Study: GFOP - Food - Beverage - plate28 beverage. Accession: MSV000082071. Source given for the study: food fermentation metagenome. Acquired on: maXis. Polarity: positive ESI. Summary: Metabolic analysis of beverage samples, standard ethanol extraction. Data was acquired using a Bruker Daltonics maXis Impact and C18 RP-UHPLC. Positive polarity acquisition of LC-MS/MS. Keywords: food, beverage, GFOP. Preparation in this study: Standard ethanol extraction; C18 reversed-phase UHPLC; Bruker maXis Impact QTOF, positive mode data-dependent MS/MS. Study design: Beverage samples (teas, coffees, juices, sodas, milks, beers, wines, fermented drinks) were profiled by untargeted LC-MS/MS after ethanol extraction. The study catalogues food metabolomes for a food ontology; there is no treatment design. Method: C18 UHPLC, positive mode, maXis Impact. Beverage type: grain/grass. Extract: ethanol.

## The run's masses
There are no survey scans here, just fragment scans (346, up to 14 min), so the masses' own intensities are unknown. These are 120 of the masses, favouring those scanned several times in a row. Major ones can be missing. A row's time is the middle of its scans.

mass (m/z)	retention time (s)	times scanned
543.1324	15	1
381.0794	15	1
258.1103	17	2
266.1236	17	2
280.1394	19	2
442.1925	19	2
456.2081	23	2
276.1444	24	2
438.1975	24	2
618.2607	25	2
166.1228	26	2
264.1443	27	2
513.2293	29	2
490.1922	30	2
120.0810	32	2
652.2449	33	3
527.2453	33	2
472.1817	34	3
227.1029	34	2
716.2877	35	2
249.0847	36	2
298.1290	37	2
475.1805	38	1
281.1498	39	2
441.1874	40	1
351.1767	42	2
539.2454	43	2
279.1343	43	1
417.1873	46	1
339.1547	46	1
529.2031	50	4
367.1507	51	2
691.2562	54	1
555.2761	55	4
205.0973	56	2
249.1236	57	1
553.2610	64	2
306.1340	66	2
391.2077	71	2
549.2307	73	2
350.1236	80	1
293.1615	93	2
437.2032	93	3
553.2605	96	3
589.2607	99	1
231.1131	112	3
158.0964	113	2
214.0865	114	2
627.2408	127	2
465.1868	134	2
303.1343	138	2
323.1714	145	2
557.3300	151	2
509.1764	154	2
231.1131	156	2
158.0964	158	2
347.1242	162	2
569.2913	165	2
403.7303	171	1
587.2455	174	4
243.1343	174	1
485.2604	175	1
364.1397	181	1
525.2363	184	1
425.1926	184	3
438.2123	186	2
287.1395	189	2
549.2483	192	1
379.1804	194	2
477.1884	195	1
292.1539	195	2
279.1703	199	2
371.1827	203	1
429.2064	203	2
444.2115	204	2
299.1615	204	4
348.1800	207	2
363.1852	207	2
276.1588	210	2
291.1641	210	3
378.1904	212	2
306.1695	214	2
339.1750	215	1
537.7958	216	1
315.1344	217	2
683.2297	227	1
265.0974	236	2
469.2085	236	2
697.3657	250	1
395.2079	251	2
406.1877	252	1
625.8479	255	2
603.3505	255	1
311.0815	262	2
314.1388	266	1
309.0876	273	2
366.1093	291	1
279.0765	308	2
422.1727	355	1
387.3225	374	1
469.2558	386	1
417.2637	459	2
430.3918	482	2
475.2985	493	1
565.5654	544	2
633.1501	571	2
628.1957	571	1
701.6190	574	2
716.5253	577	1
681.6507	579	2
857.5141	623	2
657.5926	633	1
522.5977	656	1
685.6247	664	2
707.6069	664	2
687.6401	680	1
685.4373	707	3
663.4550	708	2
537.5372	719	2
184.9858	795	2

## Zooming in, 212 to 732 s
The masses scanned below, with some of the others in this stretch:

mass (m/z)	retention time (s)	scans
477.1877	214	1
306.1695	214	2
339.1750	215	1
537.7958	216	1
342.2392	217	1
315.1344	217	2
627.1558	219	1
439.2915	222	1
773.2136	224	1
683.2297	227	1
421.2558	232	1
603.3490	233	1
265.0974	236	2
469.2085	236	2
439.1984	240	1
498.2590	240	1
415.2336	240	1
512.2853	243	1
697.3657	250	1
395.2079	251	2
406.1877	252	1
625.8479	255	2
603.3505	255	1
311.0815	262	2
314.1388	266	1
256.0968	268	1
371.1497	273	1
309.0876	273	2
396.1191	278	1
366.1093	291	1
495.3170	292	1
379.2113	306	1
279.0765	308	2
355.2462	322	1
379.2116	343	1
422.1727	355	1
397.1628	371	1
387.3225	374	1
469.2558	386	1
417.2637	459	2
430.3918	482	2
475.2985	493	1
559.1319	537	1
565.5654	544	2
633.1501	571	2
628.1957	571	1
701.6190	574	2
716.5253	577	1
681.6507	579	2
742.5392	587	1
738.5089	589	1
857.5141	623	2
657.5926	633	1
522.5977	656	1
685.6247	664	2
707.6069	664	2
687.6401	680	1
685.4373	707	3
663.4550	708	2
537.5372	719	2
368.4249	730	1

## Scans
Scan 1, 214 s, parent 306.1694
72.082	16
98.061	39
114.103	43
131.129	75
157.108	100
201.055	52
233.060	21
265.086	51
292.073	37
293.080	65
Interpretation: Small ions: 157.108 C6H13N4O+, 131.129 C5H15N4+, 114.103 C5H12N3+, 98.061 C5H8NO+.

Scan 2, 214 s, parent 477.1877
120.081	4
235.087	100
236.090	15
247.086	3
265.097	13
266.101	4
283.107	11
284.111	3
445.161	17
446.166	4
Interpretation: C23H29N2O9+; most likely C23H28N2O9 as [M+H]+. No structure assigned. Estimated probability 0.73.
Peaks:
  m/z 235.087 C15H11N2O+
  m/z 265.097 C16H13N2O2+
  m/z 445.161 C22H25N2O8+ loss of CH4O

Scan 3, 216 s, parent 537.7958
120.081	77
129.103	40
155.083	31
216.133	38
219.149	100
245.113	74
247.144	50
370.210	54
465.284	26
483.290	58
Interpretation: Small ions: 120.081 C8H10N+.

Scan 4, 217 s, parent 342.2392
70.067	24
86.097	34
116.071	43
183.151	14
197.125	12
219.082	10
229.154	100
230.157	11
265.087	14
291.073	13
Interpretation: Composition C17H32N3O4+; not identified further.

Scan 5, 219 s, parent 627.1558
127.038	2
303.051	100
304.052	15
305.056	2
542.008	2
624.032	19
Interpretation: Composition C27H31O17+; not identified further. Estimated probability 0.99. Class: Flavonoids.
Candidates, with the chance of each:
  Delphinidin 3,5-diglucoside, OCC1OC(Oc2cc3c(OC4OC(CO)C(O)C(O)C4O)cc(O)cc3[o+]c2-c2cc(O)c(O)c(O)c2)C(O)C(O)C1O as [M]+ (0.12)
  q-Gal-glu, O=c1c(OC2OC(CO)C(O)C(O)C2O)c(-c2ccc(O)c(O)c2)oc2cc(OC3OC(CO)C(O)C(O)C3O)cc(O)c12 as [M+H]+ (0.08)
  other (0.80)
Peaks:
  m/z 303.051 C15H11O7+

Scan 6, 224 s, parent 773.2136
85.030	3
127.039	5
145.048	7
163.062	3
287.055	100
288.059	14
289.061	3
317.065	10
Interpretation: C33H41O21+; most likely C33H40O21 as [M+H]+. No structure assigned. Estimated probability 0.95. Class: Flavonoids.
Candidates for C33H40O21 [M+H]+, with the chance of each:
  Kaempferol 3-sophorotrioside, O=c1c(OC2OC(CO)C(O)C(O)C2OC2OC(CO)C(O)C(O)C2OC2OC(CO)C(O)C(O)C2O)c(-c2ccc(O)cc2)oc2cc(O)cc(O)c12 (0.13)
  other (0.87)
Peaks:
  m/z 127.039 C6H7O3+
  m/z 287.055 C15H11O6+
  m/z 317.065 C16H13O7+

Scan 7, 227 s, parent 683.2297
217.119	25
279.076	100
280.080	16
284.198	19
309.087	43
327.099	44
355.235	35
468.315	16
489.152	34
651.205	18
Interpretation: Neutral losses: CH4O to 651.205.

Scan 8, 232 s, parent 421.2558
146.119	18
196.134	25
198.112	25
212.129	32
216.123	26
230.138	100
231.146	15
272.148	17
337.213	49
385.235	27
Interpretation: Ion formula probably C19H37N2O8+. Estimated probability 0.56.
Candidates for C19H36N2O8 [M+H]+, with the chance of each:
  COC(=O)C(CC(C)C)NC(=O)C(CC(C)C)NCC(=O)C(O)C(O)C(O)CO (in silico) (0.15)
  other (0.85)
Peaks:
  m/z 196.134 C11H18NO2+
  m/z 198.112 C10H16NO3+
  m/z 212.129 C11H18NO3+
  m/z 216.123 C10H18NO4+
  m/z 230.138 C11H20NO4+ loss of C8H17NO4
  m/z 337.213 C18H29N2O4+
  m/z 385.235 C19H33N2O6+ loss of 2 H2O

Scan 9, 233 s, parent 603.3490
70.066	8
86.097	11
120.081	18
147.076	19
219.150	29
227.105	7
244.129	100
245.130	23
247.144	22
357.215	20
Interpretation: Small ions: 147.076 C5H11N2O3+, 120.081 C8H10N+, 86.097 C5H12N+, 70.066 C4H8N+.

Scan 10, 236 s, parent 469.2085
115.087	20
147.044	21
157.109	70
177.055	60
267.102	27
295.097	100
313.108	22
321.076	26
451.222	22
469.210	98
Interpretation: Reads as calcium adduct ion (CaC18H36N3O7Na+). Estimated probability 0.50.

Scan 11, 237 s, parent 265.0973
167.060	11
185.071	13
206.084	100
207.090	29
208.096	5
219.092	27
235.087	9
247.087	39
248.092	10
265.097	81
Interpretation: [M+H]+ of C16H12N2O2, probably Perlolyrine, OCc1ccc(-c2nccc3c2[nH]c2ccccc23)o1. Estimated probability 0.74.
Candidates for C16H12N2O2 [M+H]+, with the chance of each:
  Perlolyrine, OCc1ccc(-c2nccc3c2[nH]c2ccccc23)o1 (0.74)
  other (0.26)
Peaks:
  m/z 167.060 C11H7N2+ from *c1nccc2c1[nH]c1ccccc12
  m/z 185.071 C11H9N2O+ loss of C5H4O
  m/z 206.084 C14H10N2+•
  m/z 219.092 C15H11N2+ loss of CH2O2
  m/z 235.087 C15H11N2O+ loss of CH2O
  m/z 247.087 C16H11N2O+ loss of H2O
  m/z 265.097 C16H13N2O2+ (precursor)

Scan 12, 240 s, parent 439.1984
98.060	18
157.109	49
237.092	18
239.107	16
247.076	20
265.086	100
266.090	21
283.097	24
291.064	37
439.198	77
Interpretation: [M+H]+ of C23H26N4O5; a weak lead is NC(N)=NCCCCNC(=O)C1c2cc(C=CC(=O)O)ccc2OC1c1ccc(O)cc1 or something close to it. Estimated probability 0.51.
Candidates for C23H26N4O5 [M+H]+, with the chance of each:
  NC(N)=NCCCCNC(=O)C1c2cc(C=CC(=O)O)ccc2OC1c1ccc(O)cc1 (0.38)
  NC(N)=NCCCCNC(=O)C=Cc1ccc2c(c1)C(C(=O)O)C(c1ccc(O)cc1)O2 (0.07)
  N=C(N)NCCCCNC(=O)C1C(=Cc2ccc(O)cc2)C(=O)OC1c1ccc(O)cc1 (in silico) (0.03)
  other (0.52)
Peaks:
  m/z 98.060 C5H8NO+
  m/z 157.109 C6H13N4O+
  m/z 239.107 C16H15O2+
  m/z 247.076 C17H11O2+ loss of C6H16N4O3
  m/z 265.086 C17H13O3+ loss of C6H14N4O2
  m/z 283.097 C17H15O4+ loss of C6H12N4O
  m/z 291.064 C16H9N3O3+•
  m/z 439.198 C23H27N4O5+ (precursor)

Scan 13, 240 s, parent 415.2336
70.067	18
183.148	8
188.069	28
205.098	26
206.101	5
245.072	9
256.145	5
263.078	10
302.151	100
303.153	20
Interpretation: [M+H]+ of C22H30N4O4; a weak lead is CCC(C)C(N)C(=O)N1CCCC1C(=O)NC(Cc1c[nH]c2ccccc12)C(=O)O or something close to it. Estimated probability 0.52. Class: Carboxylic acids and derivatives.
Candidates for C22H30N4O4 [M+H]+, with the chance of each:
  CCC(C)C(N)C(=O)N1CCCC1C(=O)NC(Cc1c[nH]c2ccccc12)C(=O)O (0.24)
  CC(C)CC(N)C(=O)N1CCCC1C(=O)NC(Cc1c[nH]c2ccccc12)C(=O)O (0.16)
  other (0.60)
Peaks:
  m/z 188.069 C9H8N4O+•
  m/z 205.098 C11H13N2O2+
  m/z 256.145 C15H18N3O+ loss of C7H13NO3
  m/z 263.078 C11H11N4O4+ loss of C11H20
  m/z 302.151 C16H20N3O3+ loss of C6H11NO

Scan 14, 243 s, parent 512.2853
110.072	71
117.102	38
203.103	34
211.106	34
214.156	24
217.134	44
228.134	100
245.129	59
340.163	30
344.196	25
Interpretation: Small ions: 117.102 C5H13N2O+.

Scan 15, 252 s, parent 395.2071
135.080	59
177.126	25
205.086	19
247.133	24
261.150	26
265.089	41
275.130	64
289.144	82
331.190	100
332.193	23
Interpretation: Small ions: 135.080 C9H11O+.

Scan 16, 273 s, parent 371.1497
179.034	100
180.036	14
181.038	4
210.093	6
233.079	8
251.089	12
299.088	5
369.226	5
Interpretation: C21H23O6+; most likely C21H22O6 as [M+H]+. No structure assigned. This scan alone may not settle the call. Estimated probability 0.83.
Peaks:
  m/z 179.034 C9H7O4+ loss of C12H16O2

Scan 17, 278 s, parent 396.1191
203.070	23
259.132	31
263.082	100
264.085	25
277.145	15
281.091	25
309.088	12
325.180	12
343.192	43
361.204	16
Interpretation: C20H18N3O6+; most likely C20H17N3O6 as [M+H]+. No structure assigned.

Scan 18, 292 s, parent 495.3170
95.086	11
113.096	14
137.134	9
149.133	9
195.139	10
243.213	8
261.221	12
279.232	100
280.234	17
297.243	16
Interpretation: Small ions: 149.133 C11H17+, 113.096 C7H13O+, 95.086 C7H11+.

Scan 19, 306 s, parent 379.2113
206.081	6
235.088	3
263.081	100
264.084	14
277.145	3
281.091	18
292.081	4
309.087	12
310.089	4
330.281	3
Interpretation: Ion formula probably C21H31O6+. Another ion of the same compound would help confirm this. Some main peaks are unassigned, so the spectrum may be mixed.

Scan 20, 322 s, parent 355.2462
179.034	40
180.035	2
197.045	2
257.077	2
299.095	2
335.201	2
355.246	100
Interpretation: Composition C18H36NaO5+; not identified further. Another ion of the same compound would help confirm this.

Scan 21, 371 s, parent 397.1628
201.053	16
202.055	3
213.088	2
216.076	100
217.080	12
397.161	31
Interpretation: [M+Na]+ of C21H26O6, probably C=CCc1cc(OC)c(OC(C)C(O)c2ccc(O)c(OC)c2)c(OC)c1. Estimated probability 0.78.
Candidates for C21H26O6 [M+Na]+, with the chance of each:
  C=CCc1cc(OC)c(OC(C)C(O)c2ccc(O)c(OC)c2)c(OC)c1 (0.78)
  other (0.22)
Peaks:
  m/z 201.053 C10H10NaO3+ loss of C11H16O3
  m/z 216.076 C11H13NaO3+•
  m/z 397.161 C21H26NaO6+ (precursor)

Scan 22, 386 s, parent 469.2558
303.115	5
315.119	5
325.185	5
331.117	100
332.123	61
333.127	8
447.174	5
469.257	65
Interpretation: C26H38NaO6+; most likely C26H38O6 as [M+Na]+. No structure assigned.

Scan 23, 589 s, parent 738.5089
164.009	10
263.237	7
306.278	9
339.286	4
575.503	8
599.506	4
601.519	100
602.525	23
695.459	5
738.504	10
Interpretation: C39H74NNaO8P+; most likely C39H74NO8P as [M+Na]+. No structure assigned. Estimated probability 0.84. Class: Glycerophospholipids.
Peaks:
  m/z 164.009 C2H8NNaO4P+
  m/z 263.237 C18H31O+
  m/z 306.278 C18H37NNaO+
  m/z 738.504 C39H74NNaO8P+ (precursor)

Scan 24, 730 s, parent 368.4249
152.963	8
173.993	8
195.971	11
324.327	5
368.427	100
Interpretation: Ion formula probably C25H54N+. This scan alone may not settle the call.

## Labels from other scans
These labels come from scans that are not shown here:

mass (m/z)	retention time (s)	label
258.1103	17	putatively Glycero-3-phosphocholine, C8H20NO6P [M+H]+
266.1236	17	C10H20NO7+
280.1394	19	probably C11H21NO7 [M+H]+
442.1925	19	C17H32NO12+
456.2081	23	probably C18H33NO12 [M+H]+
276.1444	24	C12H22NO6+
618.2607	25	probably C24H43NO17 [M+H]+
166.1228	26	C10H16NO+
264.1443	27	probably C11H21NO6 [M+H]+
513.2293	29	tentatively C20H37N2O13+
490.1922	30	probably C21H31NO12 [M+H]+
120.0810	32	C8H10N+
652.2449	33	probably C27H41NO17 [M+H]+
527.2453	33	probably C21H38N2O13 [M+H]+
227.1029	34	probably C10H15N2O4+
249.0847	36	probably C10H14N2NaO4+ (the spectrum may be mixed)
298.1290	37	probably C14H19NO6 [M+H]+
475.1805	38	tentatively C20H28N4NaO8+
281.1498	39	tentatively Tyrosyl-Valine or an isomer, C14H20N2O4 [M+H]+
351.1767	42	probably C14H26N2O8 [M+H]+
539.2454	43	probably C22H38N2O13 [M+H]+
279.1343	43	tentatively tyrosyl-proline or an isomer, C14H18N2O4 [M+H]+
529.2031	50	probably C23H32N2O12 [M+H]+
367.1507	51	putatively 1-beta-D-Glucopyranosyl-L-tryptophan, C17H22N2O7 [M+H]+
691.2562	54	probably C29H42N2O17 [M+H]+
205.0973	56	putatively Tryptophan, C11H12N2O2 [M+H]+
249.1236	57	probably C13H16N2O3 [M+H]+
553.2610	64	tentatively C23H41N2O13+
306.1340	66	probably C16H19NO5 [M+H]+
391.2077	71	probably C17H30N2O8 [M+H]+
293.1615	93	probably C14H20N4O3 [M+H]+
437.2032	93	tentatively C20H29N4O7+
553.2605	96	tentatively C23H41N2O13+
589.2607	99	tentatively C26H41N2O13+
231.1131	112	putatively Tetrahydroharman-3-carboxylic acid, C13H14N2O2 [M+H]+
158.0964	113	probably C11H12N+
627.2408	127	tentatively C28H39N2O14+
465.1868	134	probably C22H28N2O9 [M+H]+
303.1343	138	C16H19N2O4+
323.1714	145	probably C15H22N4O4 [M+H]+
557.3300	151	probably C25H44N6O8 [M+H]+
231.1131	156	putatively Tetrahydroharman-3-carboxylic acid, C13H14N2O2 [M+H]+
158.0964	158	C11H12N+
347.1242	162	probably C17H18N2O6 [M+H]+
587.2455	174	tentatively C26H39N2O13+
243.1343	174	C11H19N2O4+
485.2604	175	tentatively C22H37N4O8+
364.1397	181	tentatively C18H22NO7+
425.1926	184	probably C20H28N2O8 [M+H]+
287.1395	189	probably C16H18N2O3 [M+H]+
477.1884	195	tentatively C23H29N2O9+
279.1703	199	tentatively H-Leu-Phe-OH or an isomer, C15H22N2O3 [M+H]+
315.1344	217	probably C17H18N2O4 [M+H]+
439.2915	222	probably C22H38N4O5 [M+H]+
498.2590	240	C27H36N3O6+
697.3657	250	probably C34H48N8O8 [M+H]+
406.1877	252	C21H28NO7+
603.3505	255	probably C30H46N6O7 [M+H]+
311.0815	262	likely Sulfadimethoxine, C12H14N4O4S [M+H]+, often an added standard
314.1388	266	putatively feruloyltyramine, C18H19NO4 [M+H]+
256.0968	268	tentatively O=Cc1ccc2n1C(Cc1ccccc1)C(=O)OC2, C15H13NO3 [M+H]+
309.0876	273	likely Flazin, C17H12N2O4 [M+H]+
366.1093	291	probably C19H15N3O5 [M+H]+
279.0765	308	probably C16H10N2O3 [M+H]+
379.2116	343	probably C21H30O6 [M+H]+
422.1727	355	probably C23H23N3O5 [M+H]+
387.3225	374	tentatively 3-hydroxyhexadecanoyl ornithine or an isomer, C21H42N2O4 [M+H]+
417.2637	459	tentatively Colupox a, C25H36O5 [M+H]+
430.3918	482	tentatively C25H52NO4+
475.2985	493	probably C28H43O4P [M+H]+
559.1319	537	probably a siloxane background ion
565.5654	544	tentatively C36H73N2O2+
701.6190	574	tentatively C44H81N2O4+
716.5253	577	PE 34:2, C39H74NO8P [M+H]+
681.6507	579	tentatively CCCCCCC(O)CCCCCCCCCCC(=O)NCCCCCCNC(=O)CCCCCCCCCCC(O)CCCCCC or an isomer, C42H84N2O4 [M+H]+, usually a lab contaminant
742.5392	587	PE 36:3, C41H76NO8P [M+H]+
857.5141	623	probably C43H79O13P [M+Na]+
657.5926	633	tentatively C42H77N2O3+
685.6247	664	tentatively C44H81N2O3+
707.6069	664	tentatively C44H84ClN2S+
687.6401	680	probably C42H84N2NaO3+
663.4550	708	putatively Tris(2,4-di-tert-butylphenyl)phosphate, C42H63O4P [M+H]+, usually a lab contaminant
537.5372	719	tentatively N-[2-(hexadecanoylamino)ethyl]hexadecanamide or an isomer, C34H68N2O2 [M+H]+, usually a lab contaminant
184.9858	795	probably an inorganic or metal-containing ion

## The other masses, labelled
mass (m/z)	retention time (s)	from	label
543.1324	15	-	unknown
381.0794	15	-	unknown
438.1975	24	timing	probably [M+H-H2O]+ of the molecule that gives 456.2081 (C18H33NO12)
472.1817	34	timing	probably [M+H-H2O]+ of the molecule that gives 490.1922 (C21H31NO12)
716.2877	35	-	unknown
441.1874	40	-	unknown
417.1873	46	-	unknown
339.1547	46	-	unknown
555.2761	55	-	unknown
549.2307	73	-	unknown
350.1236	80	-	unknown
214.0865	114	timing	probably [M+H-NH3]+ of the molecule that gives 231.1131 (putatively Tetrahydroharman-3-carboxylic acid)
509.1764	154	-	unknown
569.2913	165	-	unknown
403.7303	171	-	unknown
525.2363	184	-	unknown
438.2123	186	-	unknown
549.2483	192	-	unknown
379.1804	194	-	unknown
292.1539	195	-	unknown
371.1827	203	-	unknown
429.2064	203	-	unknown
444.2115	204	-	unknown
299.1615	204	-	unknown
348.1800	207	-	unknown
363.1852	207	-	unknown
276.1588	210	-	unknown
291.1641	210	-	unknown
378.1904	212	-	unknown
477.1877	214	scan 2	probably C23H28N2O9 [M+H]+
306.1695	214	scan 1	unknown
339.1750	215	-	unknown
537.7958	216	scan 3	unknown
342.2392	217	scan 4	probably C17H32N3O4+
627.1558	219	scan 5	C27H31O17+
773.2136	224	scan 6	probably C33H40O21 [M+H]+
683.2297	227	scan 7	unknown
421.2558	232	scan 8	tentatively C19H37N2O8+
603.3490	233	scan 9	unknown
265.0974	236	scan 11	likely Perlolyrine, C16H12N2O2 [M+H]+
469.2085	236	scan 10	probably a calcium adduct ion
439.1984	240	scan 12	tentatively NC(N)=NCCCCNC(=O)C1c2cc(C=CC(=O)O)ccc2OC1c1ccc(O)cc1 or an isomer, C23H26N4O5 [M+H]+
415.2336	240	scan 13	tentatively CCC(C)C(N)C(=O)N1CCCC1C(=O)NC(Cc1c[nH]c2ccccc12)C(=O)O or an isomer, C22H30N4O4 [M+H]+
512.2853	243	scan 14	unknown
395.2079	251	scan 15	unknown
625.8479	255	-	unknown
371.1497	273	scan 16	probably C21H22O6 [M+H]+
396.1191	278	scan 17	probably C20H17N3O6 [M+H]+
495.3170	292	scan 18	unknown
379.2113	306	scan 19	tentatively C21H31O6+ (the spectrum may be mixed)
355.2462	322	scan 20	probably C18H36NaO5+
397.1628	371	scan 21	likely C=CCc1cc(OC)c(OC(C)C(O)c2ccc(O)c(OC)c2)c(OC)c1, C21H26O6 [M+Na]+
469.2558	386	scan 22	probably C26H38O6 [M+Na]+
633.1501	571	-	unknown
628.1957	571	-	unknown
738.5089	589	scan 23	probably C39H74NO8P [M+Na]+
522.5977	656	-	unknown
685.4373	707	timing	probably [M+Na]+ of the molecule that gives 663.4550 (putatively Tris(2,4-di-tert-butylphenyl)phosphate), usually a lab contaminant
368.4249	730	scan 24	tentatively C25H54N+

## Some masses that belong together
- At 23 s, 2 masses probably come from one molecule, C18H33NO12: 456.2081 [M+H]+ and 438.1975 [M+H-H2O]+.
- At 30 s, 2 masses probably come from one molecule, C21H31NO12: 490.1922 [M+H]+ and 472.1817 [M+H-H2O]+.
- At 112 s, 2 masses probably come from one molecule, putatively Tetrahydroharman-3-carboxylic acid (C13H14N2O2): 231.1131 [M+H]+ and 214.0865 [M+H-NH3]+.
- At 708 s, 2 masses probably come from one molecule, putatively Tris(2,4-di-tert-butylphenyl)phosphate (C42H63O4P), usually a lab contaminant: 663.4550 [M+H]+ and 685.4373 [M+Na]+.